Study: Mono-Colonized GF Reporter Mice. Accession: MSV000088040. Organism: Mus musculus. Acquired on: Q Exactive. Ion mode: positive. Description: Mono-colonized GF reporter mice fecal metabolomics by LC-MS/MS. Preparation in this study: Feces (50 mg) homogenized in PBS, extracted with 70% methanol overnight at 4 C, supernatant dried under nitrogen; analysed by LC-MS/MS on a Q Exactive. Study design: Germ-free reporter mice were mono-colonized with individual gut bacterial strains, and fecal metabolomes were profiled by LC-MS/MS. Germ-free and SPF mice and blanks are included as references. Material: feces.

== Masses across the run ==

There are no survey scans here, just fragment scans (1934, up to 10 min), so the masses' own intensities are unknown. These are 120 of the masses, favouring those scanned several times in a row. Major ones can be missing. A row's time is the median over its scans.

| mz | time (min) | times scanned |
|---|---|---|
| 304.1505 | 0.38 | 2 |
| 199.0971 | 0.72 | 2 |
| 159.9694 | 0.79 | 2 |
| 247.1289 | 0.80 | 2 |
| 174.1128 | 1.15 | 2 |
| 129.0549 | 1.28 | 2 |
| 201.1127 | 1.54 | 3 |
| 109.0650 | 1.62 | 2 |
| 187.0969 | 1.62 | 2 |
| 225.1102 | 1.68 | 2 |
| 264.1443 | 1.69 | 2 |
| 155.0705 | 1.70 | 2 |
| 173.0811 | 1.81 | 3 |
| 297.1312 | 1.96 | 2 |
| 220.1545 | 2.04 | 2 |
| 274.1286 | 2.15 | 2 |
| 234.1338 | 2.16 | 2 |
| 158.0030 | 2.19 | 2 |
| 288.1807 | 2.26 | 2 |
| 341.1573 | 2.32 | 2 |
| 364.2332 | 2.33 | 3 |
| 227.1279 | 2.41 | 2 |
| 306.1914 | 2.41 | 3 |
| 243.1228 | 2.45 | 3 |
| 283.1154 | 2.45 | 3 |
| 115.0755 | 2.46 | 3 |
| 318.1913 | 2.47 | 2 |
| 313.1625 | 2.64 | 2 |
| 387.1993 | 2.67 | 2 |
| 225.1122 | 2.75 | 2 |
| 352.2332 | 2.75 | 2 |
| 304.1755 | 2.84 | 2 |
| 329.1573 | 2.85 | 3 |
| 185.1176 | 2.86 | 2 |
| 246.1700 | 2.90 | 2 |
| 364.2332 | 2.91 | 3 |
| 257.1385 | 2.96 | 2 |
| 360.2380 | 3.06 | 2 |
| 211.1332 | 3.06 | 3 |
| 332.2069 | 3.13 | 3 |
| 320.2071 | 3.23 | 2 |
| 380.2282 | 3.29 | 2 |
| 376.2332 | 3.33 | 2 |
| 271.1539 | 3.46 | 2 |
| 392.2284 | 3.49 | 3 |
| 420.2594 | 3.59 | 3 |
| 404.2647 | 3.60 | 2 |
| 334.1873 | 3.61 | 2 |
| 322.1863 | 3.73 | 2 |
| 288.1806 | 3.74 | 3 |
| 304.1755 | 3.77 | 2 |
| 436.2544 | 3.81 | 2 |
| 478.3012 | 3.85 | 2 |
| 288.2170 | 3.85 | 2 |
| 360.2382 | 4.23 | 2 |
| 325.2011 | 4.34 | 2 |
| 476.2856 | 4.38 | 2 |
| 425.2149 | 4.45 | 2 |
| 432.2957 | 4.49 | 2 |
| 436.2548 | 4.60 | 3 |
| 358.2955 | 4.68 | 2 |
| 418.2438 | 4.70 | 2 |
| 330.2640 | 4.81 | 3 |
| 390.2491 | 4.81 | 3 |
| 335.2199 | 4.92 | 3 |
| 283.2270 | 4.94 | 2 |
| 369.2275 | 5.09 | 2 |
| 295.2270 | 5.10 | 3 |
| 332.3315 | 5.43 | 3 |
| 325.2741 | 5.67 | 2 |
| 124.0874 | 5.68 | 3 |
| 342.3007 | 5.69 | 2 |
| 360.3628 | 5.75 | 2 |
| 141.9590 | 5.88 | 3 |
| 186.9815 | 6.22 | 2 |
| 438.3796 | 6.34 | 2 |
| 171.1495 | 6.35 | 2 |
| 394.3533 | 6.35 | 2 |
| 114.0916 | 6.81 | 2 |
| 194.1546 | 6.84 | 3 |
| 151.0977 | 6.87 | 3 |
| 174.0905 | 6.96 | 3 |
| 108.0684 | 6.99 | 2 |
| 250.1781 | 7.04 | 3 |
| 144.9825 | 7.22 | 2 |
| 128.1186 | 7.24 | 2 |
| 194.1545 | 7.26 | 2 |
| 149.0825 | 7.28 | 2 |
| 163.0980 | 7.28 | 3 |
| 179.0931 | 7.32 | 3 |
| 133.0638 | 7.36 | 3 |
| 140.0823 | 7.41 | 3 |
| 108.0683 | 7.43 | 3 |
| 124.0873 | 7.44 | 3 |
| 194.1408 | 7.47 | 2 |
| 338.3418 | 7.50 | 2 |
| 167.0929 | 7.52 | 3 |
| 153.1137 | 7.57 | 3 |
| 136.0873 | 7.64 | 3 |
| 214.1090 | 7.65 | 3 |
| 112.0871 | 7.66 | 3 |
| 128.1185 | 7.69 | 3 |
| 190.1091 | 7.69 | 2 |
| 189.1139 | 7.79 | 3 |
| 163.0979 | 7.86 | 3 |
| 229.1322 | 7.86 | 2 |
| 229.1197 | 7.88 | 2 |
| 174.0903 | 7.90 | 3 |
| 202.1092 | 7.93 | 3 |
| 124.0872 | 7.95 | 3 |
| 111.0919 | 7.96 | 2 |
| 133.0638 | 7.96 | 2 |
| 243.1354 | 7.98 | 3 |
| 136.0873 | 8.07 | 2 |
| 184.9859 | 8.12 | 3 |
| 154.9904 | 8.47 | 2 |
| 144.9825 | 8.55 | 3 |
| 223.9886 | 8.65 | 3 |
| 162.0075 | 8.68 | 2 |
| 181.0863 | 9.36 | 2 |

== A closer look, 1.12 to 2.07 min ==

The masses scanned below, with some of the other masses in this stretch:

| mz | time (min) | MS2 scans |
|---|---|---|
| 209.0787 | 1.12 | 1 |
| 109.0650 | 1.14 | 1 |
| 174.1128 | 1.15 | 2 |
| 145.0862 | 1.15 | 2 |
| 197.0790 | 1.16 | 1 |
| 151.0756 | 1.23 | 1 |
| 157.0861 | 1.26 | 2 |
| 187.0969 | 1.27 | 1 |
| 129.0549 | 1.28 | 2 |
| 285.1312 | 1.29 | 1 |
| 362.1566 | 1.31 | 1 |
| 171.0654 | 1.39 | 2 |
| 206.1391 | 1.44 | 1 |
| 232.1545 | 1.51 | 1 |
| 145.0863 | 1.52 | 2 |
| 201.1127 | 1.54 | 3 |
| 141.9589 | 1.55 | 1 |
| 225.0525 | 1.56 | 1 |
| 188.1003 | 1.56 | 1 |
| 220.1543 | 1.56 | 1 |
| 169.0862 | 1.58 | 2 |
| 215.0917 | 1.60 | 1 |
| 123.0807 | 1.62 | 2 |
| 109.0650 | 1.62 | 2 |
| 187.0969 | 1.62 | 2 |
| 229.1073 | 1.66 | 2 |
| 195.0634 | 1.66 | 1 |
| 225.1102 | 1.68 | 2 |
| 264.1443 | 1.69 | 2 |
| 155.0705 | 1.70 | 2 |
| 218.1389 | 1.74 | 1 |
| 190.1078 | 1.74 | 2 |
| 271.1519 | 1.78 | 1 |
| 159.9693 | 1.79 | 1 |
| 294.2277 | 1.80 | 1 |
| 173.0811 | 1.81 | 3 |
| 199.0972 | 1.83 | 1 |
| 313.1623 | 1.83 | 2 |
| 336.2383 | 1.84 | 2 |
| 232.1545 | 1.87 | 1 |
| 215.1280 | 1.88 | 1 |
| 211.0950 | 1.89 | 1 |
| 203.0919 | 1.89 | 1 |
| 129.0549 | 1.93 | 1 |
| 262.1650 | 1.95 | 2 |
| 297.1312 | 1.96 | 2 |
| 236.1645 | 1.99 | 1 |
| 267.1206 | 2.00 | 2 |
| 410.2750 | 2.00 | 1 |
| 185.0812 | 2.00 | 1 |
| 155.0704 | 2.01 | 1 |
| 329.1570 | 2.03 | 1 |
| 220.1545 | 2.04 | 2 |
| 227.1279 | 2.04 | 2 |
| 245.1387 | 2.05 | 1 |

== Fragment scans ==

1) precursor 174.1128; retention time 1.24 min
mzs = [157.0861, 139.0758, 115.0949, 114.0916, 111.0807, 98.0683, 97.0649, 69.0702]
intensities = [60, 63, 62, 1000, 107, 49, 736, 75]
Ion formula C8H16NO3+; adduct and structure open.
Peaks:
69.0702 = C5H9+
97.0649 = C6H9O+ loss of C2H7NO2
111.0807 = C7H11O+ loss of CH5NO2
114.0916 = C6H12NO+ loss of C2H4O2
139.0758 = C8H11O2+ loss of H2O + NH3
157.0861 = C8H13O3+ loss of NH3

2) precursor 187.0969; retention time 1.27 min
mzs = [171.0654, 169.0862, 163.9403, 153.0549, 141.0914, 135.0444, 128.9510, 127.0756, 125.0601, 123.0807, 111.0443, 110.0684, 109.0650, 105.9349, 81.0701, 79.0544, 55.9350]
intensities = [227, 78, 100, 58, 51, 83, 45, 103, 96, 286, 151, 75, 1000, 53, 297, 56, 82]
Ion formula C9H15O4+; adduct and structure open.
Peaks:
79.0544 = C6H7+
81.0701 = C6H9+
109.0650 = C7H9O+ loss of C2H6O3
111.0443 = C6H7O2+ loss of C3H8O2
125.0601 = C7H9O2+ loss of C2H6O2
127.0756 = C7H11O2+ loss of C2H4O2
135.0444 = C8H7O2+
141.0914 = C8H13O2+ loss of CH2O2
153.0549 = C8H9O3+
169.0862 = C9H13O3+ loss of H2O
171.0654 = C8H11O4+ loss of CH4

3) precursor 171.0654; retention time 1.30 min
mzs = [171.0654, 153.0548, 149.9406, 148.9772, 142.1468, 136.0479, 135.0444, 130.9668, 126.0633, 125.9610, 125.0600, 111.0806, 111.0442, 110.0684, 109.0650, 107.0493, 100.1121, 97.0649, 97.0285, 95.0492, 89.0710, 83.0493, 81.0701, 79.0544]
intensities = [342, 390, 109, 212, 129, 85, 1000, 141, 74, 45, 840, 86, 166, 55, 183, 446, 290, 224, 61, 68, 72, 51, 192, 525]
Best ion formula, uncertain: C8H11O4+.
Peaks:
79.0544 = C6H7+ loss of C2H4O4
81.0701 = C6H9+ loss of C2H2O4
83.0493 = C5H7O+ loss of C3H4O3
95.0492 = C6H7O+ loss of C2H4O3
97.0285 = C5H5O2+ loss of C3H6O2
97.0649 = C6H9O+ loss of C2H2O3
107.0493 = C7H7O+ loss of CH2O2 + H2O
109.0650 = C7H9O+ loss of CH2O3
111.0442 = C6H7O2+ loss of C2H4O2
125.0600 = C7H9O2+ loss of CH2O2
135.0444 = C8H7O2+ loss of 2 H2O
153.0548 = C8H9O3+ loss of H2O
171.0654 = C8H11O4+ (precursor)

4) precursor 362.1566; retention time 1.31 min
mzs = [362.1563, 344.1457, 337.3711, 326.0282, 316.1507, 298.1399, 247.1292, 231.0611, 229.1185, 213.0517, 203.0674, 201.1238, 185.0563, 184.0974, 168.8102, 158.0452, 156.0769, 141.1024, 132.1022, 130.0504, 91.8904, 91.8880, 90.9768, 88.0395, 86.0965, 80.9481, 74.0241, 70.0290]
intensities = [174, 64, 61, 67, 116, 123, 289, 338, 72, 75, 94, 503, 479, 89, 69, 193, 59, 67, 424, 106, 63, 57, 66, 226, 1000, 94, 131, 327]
Likely formula C14H23N3O8 ([M+H]+, ion C14H24N3O8+).
Peaks:
70.0290 = C3H4NO+
74.0241 = C2H4NO2+
86.0965 = C5H12N+
88.0395 = C3H6NO2+
130.0504 = C5H8NO3+
132.1022 = C6H14NO2+
141.1024 = C7H13N2O+
156.0769 = C6H10N3O2+
158.0452 = C6H8NO4+
184.0974 = C9H14NO3+
185.0563 = C7H9N2O4+
201.1238 = C9H17N2O3+
203.0674 = C7H11N2O5+
213.0517 = C8H9N2O5+
229.1185 = C10H17N2O4+
231.0611 = C8H11N2O6+
247.1292 = C10H19N2O5+
298.1399 = C13H20N3O5+ loss of CH2O2 + H2O
316.1507 = C13H22N3O6+ loss of CH2O2
344.1457 = C14H22N3O7+ loss of H2O
362.1563 = C14H24N3O8+ (precursor)
Ranked candidates for C14H23N3O8 [M+H]+:
Asp-Asp-Ile, CCC(C)C(NC(=O)C(CC(=O)O)NC(=O)C(N)CC(=O)O)C(=O)O (0.12)
Asp-Asp-Leu, CC(C)CC(NC(=O)C(CC(=O)O)NC(=O)C(N)CC(=O)O)C(=O)O (0.11)
not listed (0.77)

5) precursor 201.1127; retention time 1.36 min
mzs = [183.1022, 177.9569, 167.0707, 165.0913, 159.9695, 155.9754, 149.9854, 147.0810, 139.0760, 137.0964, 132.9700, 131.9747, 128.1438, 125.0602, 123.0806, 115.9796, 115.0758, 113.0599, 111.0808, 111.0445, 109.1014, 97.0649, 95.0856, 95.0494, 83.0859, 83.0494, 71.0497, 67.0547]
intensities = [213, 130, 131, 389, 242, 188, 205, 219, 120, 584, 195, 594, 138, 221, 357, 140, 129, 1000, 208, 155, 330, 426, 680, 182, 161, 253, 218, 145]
Ion formula C10H17O4+; adduct and structure open.
Peaks:
67.0547 = C5H7+
71.0497 = C4H7O+
83.0494 = C5H7O+
83.0859 = C6H11+
95.0494 = C6H7O+
95.0856 = C7H11+
97.0649 = C6H9O+
109.1014 = C8H13+ loss of C2H4O4
111.0445 = C6H7O2+ loss of C4H10O2
111.0808 = C7H11O+ loss of C3H6O3
113.0599 = C6H9O2+ loss of C4H8O2
115.0758 = C6H11O2+ loss of C4H6O2
125.0602 = C7H9O2+ loss of C3H8O2
137.0964 = C9H13O+ loss of CH2O2 + H2O
139.0760 = C8H11O2+ loss of C2H6O2
147.0810 = C10H11O+ loss of 3 H2O
165.0913 = C10H13O2+ loss of 2 H2O
167.0707 = C9H11O3+
183.1022 = C10H15O3+ loss of H2O

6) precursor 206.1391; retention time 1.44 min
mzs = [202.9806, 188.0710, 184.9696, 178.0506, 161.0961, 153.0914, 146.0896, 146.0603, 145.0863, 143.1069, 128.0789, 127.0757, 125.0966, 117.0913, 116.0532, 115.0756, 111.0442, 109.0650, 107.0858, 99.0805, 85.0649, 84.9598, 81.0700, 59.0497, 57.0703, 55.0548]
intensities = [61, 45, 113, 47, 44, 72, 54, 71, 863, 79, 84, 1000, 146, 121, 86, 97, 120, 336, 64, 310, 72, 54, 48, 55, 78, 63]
Likely formula C9H16O4 ([M+NH4]+, ion C9H20NO4+).
Peaks:
55.0548 = C4H7+
57.0703 = C4H9+
59.0497 = C3H7O+
81.0700 = C6H9+
85.0649 = C5H9O+
99.0805 = C6H11O+
107.0858 = C8H11+
109.0650 = C7H9O+
111.0442 = C6H7O2+
115.0756 = C6H11O2+ loss of C3H9NO2
117.0913 = C6H13O2+ loss of C3H7NO2
125.0966 = C8H13O+
127.0757 = C7H11O2+
143.1069 = C8H15O2+ loss of CH5NO2
145.0863 = C7H13O3+ loss of C2H7NO
153.0914 = C9H13O2+ loss of 2 H2O + NH3

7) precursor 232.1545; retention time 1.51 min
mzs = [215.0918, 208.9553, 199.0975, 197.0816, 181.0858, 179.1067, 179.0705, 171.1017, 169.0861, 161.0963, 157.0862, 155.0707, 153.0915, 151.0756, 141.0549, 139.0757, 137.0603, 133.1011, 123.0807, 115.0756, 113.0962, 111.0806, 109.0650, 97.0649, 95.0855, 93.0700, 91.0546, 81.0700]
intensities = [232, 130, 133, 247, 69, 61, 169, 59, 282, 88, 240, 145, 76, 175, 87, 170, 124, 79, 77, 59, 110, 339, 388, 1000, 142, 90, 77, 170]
Likely formula C11H18O4 ([M+NH4]+, ion C11H22NO4+).
Peaks:
81.0700 = C6H9+
91.0546 = C7H7+
93.0700 = C7H9+
95.0855 = C7H11+
97.0649 = C6H9O+
109.0650 = C7H9O+
111.0806 = C7H11O+
113.0962 = C7H13O+
115.0756 = C6H11O2+
133.1011 = C10H13+
137.0603 = C8H9O2+
139.0757 = C8H11O2+
151.0756 = C9H11O2+
153.0915 = C9H13O2+
155.0707 = C8H11O3+
157.0862 = C8H13O3+ loss of C3H9NO
161.0963 = C11H13O+
169.0861 = C9H13O3+
171.1017 = C9H15O3+ loss of C2H7NO
179.1067 = C11H15O2+ loss of 2 H2O + NH3

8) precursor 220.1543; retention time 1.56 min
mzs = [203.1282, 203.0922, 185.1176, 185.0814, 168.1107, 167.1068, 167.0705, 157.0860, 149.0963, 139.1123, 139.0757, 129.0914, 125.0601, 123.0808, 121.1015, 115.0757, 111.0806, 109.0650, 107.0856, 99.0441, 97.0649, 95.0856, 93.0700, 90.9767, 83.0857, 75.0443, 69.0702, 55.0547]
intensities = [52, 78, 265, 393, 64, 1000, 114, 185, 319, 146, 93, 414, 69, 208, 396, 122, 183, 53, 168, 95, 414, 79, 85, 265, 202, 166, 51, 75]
Likely formula C10H18O4 ([M+NH4]+, ion C10H22NO4+).
Peaks:
55.0547 = C4H7+
69.0702 = C5H9+
75.0443 = C3H7O2+
83.0857 = C6H11+
93.0700 = C7H9+
95.0856 = C7H11+
97.0649 = C6H9O+
99.0441 = C5H7O2+
107.0856 = C8H11+
109.0650 = C7H9O+
111.0806 = C7H11O+
115.0757 = C6H11O2+
125.0601 = C7H9O2+
129.0914 = C7H13O2+ loss of C3H9NO2
139.0757 = C8H11O2+
139.1123 = C9H15O+
149.0963 = C10H13O+
157.0860 = C8H13O3+
167.1068 = C10H15O2+ loss of 2 H2O + NH3
185.1176 = C10H17O3+ loss of H2O + NH3
203.1282 = C10H19O4+ loss of NH3

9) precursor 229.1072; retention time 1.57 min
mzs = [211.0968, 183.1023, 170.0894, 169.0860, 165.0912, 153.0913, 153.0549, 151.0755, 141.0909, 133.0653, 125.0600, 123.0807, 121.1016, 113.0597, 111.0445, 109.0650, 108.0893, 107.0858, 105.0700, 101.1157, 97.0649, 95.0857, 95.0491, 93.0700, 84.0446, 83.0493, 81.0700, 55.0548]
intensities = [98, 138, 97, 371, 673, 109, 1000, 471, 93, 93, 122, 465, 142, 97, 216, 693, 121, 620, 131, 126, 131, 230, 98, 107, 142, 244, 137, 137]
Likely formula C11H16O5 ([M+H]+, ion C11H17O5+).
Peaks:
55.0548 = C4H7+
81.0700 = C6H9+
83.0493 = C5H7O+
93.0700 = C7H9+
95.0491 = C6H7O+
95.0857 = C7H11+
97.0649 = C6H9O+
105.0700 = C8H9+
107.0858 = C8H11+
109.0650 = C7H9O+
111.0445 = C6H7O2+
113.0597 = C6H9O2+
125.0600 = C7H9O2+
133.0653 = C9H9O+
141.0909 = C8H13O2+ loss of C3H4O3
151.0755 = C9H11O2+ loss of C2H6O3
153.0549 = C8H9O3+ loss of C3H8O2
153.0913 = C9H13O2+ loss of C2H4O3
165.0912 = C10H13O2+ loss of CH2O2 + H2O
169.0860 = C9H13O3+ loss of C2H4O2
183.1023 = C10H15O3+ loss of CH2O2
211.0968 = C11H15O4+ loss of H2O

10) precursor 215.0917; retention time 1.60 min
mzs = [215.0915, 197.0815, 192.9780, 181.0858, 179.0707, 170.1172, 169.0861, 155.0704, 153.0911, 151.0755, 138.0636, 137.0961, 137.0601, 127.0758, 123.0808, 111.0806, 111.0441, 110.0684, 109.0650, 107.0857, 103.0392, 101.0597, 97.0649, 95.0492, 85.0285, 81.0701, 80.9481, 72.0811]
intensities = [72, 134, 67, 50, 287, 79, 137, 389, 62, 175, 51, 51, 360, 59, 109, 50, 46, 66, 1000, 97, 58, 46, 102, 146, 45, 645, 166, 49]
Likely formula C10H14O5 ([M+H]+, ion C10H15O5+).
Peaks:
81.0701 = C6H9+
85.0285 = C4H5O2+
95.0492 = C6H7O+
97.0649 = C6H9O+
101.0597 = C5H9O2+
103.0392 = C4H7O3+
107.0857 = C8H11+
109.0650 = C7H9O+
111.0441 = C6H7O2+
111.0806 = C7H11O+
127.0758 = C7H11O2+ loss of C3H4O3
137.0601 = C8H9O2+ loss of C2H6O3
137.0961 = C9H13O+ loss of CH2O4
151.0755 = C9H11O2+ loss of CH2O2 + H2O
153.0911 = C9H13O2+ loss of CH2O3
155.0704 = C8H11O3+ loss of C2H4O2
169.0861 = C9H13O3+ loss of CH2O2
179.0707 = C10H11O3+ loss of 2 H2O
197.0815 = C10H13O4+ loss of H2O
215.0915 = C10H15O5+ (precursor)

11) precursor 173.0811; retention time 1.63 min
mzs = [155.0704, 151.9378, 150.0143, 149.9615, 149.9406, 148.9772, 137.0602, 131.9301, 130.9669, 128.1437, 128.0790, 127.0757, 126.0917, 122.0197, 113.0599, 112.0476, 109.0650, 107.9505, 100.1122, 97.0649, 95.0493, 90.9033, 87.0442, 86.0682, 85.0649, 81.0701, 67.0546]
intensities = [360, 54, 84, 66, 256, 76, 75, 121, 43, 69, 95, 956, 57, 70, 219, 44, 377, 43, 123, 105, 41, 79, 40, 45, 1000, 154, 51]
Likely formula C8H12O4 ([M+H]+, ion C8H13O4+).
Peaks:
67.0546 = C5H7+
81.0701 = C6H9+ loss of C2H4O4
85.0649 = C5H9O+ loss of C3H4O3
87.0442 = C4H7O2+ loss of C4H6O2
95.0493 = C6H7O+ loss of C2H6O3
97.0649 = C6H9O+ loss of C2H4O3
109.0650 = C7H9O+ loss of CH2O2 + H2O
113.0599 = C6H9O2+ loss of C2H4O2
127.0757 = C7H11O2+ loss of CH2O2
137.0602 = C8H9O2+ loss of 2 H2O
155.0704 = C8H11O3+ loss of H2O

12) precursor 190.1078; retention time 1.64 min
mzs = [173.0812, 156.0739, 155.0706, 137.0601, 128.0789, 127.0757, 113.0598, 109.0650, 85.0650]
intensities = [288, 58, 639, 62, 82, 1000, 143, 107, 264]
Comes out with scan 11, and the two masses fit one molecule, C8H12O4, as [M+H]+ there and [M+NH4]+ here. The ion is then C8H16NO4+.
Peaks:
85.0650 = C5H9O+
109.0650 = C7H9O+
113.0598 = C6H9O2+ loss of C2H7NO2
127.0757 = C7H11O2+ loss of CH5NO2
137.0601 = C8H9O2+ loss of 2 H2O + NH3
155.0706 = C8H11O3+ loss of H2O + NH3
173.0812 = C8H13O4+ loss of NH3
Ranked candidates for C8H12O4 [M+NH4]+:
CC1(CCC(=O)O)CCC(=O)O1 (in silico) (0.11)
2-(7-oxooxepan-2-yl)acetic acid, O=C(O)CC1CCCCC(=O)O1 (0.08)
CC1(C)OC(=O)CC1CC(=O)O (0.04)
2-(3,3-dimethyl-5-oxooxolan-2-yl)acetic acid, CC1(C)CC(=O)OC1CC(=O)O (0.04)
not listed (0.73)

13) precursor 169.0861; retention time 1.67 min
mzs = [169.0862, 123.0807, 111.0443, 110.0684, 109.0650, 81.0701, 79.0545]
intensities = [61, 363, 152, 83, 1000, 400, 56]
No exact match. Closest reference: 4-hydroxy-3-methylbenzoic acid, Cc1cc(C(=O)O)ccc1O ([M+H]+ 153.0546), shifted by +16.0313 (+CH4). That gives C9H12O3 ([M+H]+). The scaffold is a hypothesis.
Peaks:
79.0545 = C6H7+ loss of C3H6O3
81.0701 = C6H9+ loss of C3H4O3
109.0650 = C7H9O+ loss of C2H4O2
111.0443 = C6H7O2+ loss of C3H6O
169.0862 = C9H13O3+ (precursor)

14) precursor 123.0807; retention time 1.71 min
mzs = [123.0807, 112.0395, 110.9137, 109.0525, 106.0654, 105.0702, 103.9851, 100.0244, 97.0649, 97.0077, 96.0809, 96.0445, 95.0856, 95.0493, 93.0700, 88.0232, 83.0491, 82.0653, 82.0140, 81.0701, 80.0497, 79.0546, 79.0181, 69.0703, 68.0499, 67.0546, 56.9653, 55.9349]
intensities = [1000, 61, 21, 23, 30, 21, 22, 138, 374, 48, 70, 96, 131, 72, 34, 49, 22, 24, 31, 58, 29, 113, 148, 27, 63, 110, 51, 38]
Ion formula C8H11O+; adduct and structure open.
Peaks:
67.0546 = C5H7+ loss of C3H4O
69.0703 = C5H9+ loss of C3H2O
79.0181 = C5H3O+ loss of C3H8
79.0546 = C6H7+ loss of C2H4O
81.0701 = C6H9+ loss of C2H2O
83.0491 = C5H7O+ loss of C3H4
93.0700 = C7H9+ loss of CH2O
95.0493 = C6H7O+ loss of C2H4
95.0856 = C7H11+ loss of CO
97.0649 = C6H9O+ loss of C2H2
105.0702 = C8H9+ loss of H2O

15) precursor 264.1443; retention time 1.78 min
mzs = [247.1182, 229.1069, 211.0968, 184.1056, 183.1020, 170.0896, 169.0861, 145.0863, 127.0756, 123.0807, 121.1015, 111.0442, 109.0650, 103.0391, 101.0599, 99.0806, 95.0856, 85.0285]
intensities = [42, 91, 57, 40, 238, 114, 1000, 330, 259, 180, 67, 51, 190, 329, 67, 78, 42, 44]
Ion formula C11H22NO6+; adduct and structure open.
Peaks:
85.0285 = C4H5O2+
95.0856 = C7H11+
99.0806 = C6H11O+
101.0599 = C5H9O2+
103.0391 = C4H7O3+
109.0650 = C7H9O+
111.0442 = C6H7O2+
127.0756 = C7H11O2+
145.0863 = C7H13O3+
169.0861 = C9H13O3+
183.1020 = C10H15O3+
211.0968 = C11H15O4+ loss of 2 H2O + NH3
229.1069 = C11H17O5+ loss of H2O + NH3
247.1182 = C11H19O6+ loss of NH3

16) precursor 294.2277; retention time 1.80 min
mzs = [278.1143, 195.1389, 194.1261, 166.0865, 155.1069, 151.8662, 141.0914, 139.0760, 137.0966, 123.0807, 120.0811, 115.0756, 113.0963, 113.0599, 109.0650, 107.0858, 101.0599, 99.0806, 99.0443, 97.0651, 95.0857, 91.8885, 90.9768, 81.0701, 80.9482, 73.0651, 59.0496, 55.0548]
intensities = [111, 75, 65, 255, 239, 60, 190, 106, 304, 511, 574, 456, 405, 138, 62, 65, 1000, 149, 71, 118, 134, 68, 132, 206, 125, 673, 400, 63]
Ion formula C14H32NO5+; adduct and structure open.
Peaks:
55.0548 = C4H7+
59.0496 = C3H7O+
73.0651 = C4H9O+
81.0701 = C6H9+
95.0857 = C7H11+
97.0651 = C6H9O+
99.0443 = C5H7O2+
99.0806 = C6H11O+
101.0599 = C5H9O2+
107.0858 = C8H11+
109.0650 = C7H9O+
113.0599 = C6H9O2+
113.0963 = C7H13O+
115.0756 = C6H11O2+
137.0966 = C9H13O+
139.0760 = C8H11O2+
141.0914 = C8H13O2+
155.1069 = C9H15O2+
195.1389 = C12H19O2+

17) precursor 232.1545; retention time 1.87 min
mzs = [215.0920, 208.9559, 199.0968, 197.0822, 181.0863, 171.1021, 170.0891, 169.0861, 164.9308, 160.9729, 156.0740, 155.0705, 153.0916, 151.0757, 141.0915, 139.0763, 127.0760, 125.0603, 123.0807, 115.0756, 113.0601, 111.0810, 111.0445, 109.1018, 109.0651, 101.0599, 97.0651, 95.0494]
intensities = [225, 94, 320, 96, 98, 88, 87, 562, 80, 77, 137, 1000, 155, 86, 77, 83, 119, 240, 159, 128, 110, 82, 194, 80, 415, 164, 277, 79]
Likely formula C11H18O4 ([M+NH4]+, ion C11H22NO4+).
Peaks:
95.0494 = C6H7O+
97.0651 = C6H9O+
101.0599 = C5H9O2+
109.0651 = C7H9O+
109.1018 = C8H13+
111.0445 = C6H7O2+
111.0810 = C7H11O+
113.0601 = C6H9O2+
115.0756 = C6H11O2+
125.0603 = C7H9O2+
127.0760 = C7H11O2+
139.0763 = C8H11O2+
141.0915 = C8H13O2+ loss of C3H9NO2
151.0757 = C9H11O2+
153.0916 = C9H13O2+
155.0705 = C8H11O3+
169.0861 = C9H13O3+
171.1021 = C9H15O3+ loss of C2H7NO

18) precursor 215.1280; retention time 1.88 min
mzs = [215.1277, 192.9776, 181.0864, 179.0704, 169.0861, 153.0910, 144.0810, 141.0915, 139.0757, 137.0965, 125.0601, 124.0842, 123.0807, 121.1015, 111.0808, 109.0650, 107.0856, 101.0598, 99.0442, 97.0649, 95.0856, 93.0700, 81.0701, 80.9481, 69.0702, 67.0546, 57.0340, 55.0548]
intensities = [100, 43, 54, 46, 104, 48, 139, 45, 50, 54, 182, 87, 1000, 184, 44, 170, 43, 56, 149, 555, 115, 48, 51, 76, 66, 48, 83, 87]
Comes out with scan 17, and the two masses fit one molecule, C11H18O4, as [M+NH4]+ there and [M+H]+ here. That would make the ion C11H19O4+.
Peaks:
55.0548 = C4H7+
57.0340 = C3H5O+
67.0546 = C5H7+
69.0702 = C5H9+
81.0701 = C6H9+
93.0700 = C7H9+
95.0856 = C7H11+
97.0649 = C6H9O+
99.0442 = C5H7O2+
101.0598 = C5H9O2+
107.0856 = C8H11+
109.0650 = C7H9O+
111.0808 = C7H11O+
125.0601 = C7H9O2+ loss of C4H10O2
137.0965 = C9H13O+ loss of C2H6O3
139.0757 = C8H11O2+ loss of C3H8O2
141.0915 = C8H13O2+ loss of C3H6O2
153.0910 = C9H13O2+ loss of C2H6O2
169.0861 = C9H13O3+ loss of C2H6O
181.0864 = C10H13O3+
215.1277 = C11H19O4+ (precursor)

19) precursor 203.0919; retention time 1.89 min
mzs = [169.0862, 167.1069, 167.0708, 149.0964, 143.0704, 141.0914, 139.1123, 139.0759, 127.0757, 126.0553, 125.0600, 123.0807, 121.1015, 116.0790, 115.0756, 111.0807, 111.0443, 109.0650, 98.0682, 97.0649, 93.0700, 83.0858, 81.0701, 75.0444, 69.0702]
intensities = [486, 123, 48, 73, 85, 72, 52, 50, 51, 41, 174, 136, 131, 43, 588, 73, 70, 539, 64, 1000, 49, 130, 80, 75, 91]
Ion formula C9H15O5+; adduct and structure open. Another ion of the same compound would help confirm this.
Peaks:
69.0702 = C5H9+
75.0444 = C3H7O2+
81.0701 = C6H9+
83.0858 = C6H11+
93.0700 = C7H9+
97.0649 = C6H9O+
109.0650 = C7H9O+ loss of C2H6O4
111.0443 = C6H7O2+ loss of C3H8O3
111.0807 = C7H11O+ loss of C2H4O4
115.0756 = C6H11O2+ loss of C3H4O3
125.0600 = C7H9O2+ loss of C2H6O3
127.0757 = C7H11O2+ loss of C2H4O3
139.0759 = C8H11O2+ loss of CH2O2 + H2O
141.0914 = C8H13O2+ loss of CH2O3
143.0704 = C7H11O3+ loss of C2H4O2
167.0708 = C9H11O3+ loss of 2 H2O

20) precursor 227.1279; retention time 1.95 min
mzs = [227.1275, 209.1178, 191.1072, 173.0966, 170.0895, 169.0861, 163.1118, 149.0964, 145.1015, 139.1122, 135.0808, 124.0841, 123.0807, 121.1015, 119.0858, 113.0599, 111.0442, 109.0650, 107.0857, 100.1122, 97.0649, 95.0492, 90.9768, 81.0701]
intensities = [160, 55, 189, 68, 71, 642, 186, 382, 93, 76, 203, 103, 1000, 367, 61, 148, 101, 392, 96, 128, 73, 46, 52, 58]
Ion formula C12H19O4+; adduct and structure open.
Peaks:
81.0701 = C6H9+
95.0492 = C6H7O+
97.0649 = C6H9O+
107.0857 = C8H11+
109.0650 = C7H9O+
111.0442 = C6H7O2+
113.0599 = C6H9O2+
119.0858 = C9H11+
135.0808 = C9H11O+ loss of C3H8O3
139.1122 = C9H15O+ loss of C3H4O3
145.1015 = C11H13+
149.0964 = C10H13O+ loss of C2H6O3
163.1118 = C11H15O+ loss of CH2O2 + H2O
169.0861 = C9H13O3+ loss of C3H6O
173.0966 = C12H13O+ loss of 3 H2O
191.1072 = C12H15O2+ loss of 2 H2O
209.1178 = C12H17O3+ loss of H2O
227.1275 = C12H19O4+ (precursor)

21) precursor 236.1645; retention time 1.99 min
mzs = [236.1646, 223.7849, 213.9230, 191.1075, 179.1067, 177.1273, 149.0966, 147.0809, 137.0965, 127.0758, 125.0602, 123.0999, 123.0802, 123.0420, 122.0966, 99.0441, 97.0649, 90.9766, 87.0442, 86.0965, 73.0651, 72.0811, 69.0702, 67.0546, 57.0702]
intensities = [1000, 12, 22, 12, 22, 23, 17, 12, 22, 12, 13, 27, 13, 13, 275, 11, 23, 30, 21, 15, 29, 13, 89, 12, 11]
Ion formula C14H22NO2+; adduct and structure open.
Peaks:
57.0702 = C4H9+
67.0546 = C5H7+
69.0702 = C5H9+
72.0811 = C4H10N+
73.0651 = C4H9O+
86.0965 = C5H12N+
87.0442 = C4H7O2+
97.0649 = C6H9O+
99.0441 = C5H7O2+
122.0966 = C8H12N+
125.0602 = C7H9O2+
127.0758 = C7H11O2+
137.0965 = C9H13O+ loss of C5H9NO
147.0809 = C10H11O+ loss of C4H11NO
149.0966 = C10H13O+ loss of C4H9NO
177.1273 = C12H17O+ loss of C2H5NO
179.1067 = C11H15O2+ loss of C3H7N
191.1075 = C12H15O2+ loss of C2H7N
236.1646 = C14H22NO2+ (precursor)
Ranked candidates for C14H22NO2 [M]+:
6-(2,4,6-trimethylpyridin-1-ium-1-yl)hexanoic acid, Cc1cc(C)[n+](CCCCCC(=O)O)c(C)c1 (0.13)
CCc1ccc(C)[n+](CCCCCC(=O)O)c1 (in silico) (0.06)
not listed (0.81)

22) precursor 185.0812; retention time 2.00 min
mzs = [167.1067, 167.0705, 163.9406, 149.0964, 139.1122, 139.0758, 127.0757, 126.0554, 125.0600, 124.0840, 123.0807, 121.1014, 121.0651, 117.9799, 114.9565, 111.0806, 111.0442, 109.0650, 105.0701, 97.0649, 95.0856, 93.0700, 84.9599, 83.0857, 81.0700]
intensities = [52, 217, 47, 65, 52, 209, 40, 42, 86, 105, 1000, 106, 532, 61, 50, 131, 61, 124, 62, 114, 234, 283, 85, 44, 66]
Ion formula C9H13O4+; adduct and structure open.
Peaks:
81.0700 = C6H9+
83.0857 = C6H11+
93.0700 = C7H9+ loss of C2H4O4
95.0856 = C7H11+ loss of C2H2O4
97.0649 = C6H9O+ loss of C3H4O3
105.0701 = C8H9+ loss of CH4O4
109.0650 = C7H9O+ loss of C2H4O3
111.0442 = C6H7O2+ loss of C3H6O2
111.0806 = C7H11O+ loss of C2H2O3
121.0651 = C8H9O+ loss of CH2O2 + H2O
125.0600 = C7H9O2+ loss of C2H4O2
127.0757 = C7H11O2+ loss of C2H2O2
139.0758 = C8H11O2+ loss of CH2O2
167.0705 = C9H11O3+ loss of H2O

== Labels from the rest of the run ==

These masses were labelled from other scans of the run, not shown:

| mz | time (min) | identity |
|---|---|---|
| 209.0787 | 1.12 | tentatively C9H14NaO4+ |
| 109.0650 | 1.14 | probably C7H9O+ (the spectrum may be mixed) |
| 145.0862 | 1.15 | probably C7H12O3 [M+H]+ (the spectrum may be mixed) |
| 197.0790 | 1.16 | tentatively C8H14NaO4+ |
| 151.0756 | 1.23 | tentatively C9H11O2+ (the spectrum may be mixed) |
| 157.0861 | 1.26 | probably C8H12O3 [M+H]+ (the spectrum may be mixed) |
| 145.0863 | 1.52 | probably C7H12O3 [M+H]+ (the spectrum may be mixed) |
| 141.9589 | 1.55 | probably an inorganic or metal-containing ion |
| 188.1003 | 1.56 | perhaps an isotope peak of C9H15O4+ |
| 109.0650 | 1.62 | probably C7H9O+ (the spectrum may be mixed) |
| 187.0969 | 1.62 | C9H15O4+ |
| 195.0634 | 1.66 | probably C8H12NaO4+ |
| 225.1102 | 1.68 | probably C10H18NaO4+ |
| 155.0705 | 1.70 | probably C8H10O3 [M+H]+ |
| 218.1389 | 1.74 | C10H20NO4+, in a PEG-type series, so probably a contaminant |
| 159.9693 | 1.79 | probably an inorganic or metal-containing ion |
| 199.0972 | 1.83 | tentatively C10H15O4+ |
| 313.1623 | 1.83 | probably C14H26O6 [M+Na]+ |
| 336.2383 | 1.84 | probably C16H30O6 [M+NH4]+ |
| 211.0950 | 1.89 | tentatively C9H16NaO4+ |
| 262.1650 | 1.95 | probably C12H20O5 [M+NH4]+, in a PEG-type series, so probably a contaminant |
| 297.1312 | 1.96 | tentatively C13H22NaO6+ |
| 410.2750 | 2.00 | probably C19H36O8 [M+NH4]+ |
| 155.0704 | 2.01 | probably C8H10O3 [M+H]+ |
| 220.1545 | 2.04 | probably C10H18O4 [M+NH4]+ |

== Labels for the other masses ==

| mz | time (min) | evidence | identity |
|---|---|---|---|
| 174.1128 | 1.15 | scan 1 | C8H16NO3+ |
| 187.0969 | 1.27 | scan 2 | C9H15O4+ |
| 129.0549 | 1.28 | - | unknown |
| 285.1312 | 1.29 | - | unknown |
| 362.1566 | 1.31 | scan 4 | probably C14H23N3O8 [M+H]+ |
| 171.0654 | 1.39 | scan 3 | tentatively C8H11O4+ |
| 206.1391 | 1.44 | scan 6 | probably C9H16O4 [M+NH4]+ |
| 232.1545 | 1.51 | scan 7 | probably C11H18O4 [M+NH4]+ |
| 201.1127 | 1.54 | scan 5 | C10H17O4+ |
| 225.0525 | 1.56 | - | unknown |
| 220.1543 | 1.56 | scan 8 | probably C10H18O4 [M+NH4]+ |
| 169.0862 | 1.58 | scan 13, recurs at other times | probably C9H12O3 [M+H]+ (perhaps background, or a peak's tail) |
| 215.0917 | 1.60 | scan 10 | probably C10H14O5 [M+H]+ |
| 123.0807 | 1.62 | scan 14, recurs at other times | C8H11O+ (perhaps background, or a peak's tail) |
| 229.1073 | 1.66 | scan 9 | probably C11H16O5 [M+H]+ |
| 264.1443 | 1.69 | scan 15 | C11H22NO6+ |
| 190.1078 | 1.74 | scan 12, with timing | probably [M+NH4]+ of the molecule that gives 173.0811 (C8H12O4) |
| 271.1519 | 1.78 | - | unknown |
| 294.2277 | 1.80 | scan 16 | C14H32NO5+ |
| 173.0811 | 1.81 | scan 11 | probably C8H12O4 [M+H]+ |
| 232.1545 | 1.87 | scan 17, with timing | probably [M+NH4]+ of the molecule that gives 215.1280 (C11H18O4) |
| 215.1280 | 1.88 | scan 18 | probably C11H18O4 [M+H]+ |
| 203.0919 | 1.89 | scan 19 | probably C9H15O5+ |
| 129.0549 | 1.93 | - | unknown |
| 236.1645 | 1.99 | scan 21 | C14H22NO2+ |
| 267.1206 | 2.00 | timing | probably [M+Na]+ of the molecule that gives 262.1650 (C12H20O5), in a PEG-type series, so probably a contaminant |
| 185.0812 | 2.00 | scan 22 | C9H13O4+ |
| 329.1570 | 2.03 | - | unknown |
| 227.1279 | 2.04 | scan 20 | C12H19O4+ |
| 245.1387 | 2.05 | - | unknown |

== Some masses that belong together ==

- At 1.81 min, 2 masses probably come from one molecule, C8H12O4: 173.0811 [M+H]+ and 190.1078 [M+NH4]+.
- At 1.88 min, 2 masses probably come from one molecule, C11H18O4: 215.1280 [M+H]+ and 232.1545 [M+NH4]+.
- At 1.95 min, 2 masses probably come from one molecule, C12H20O5, in a PEG-type series, so probably a contaminant: 262.1650 [M+NH4]+ and 267.1206 [M+Na]+.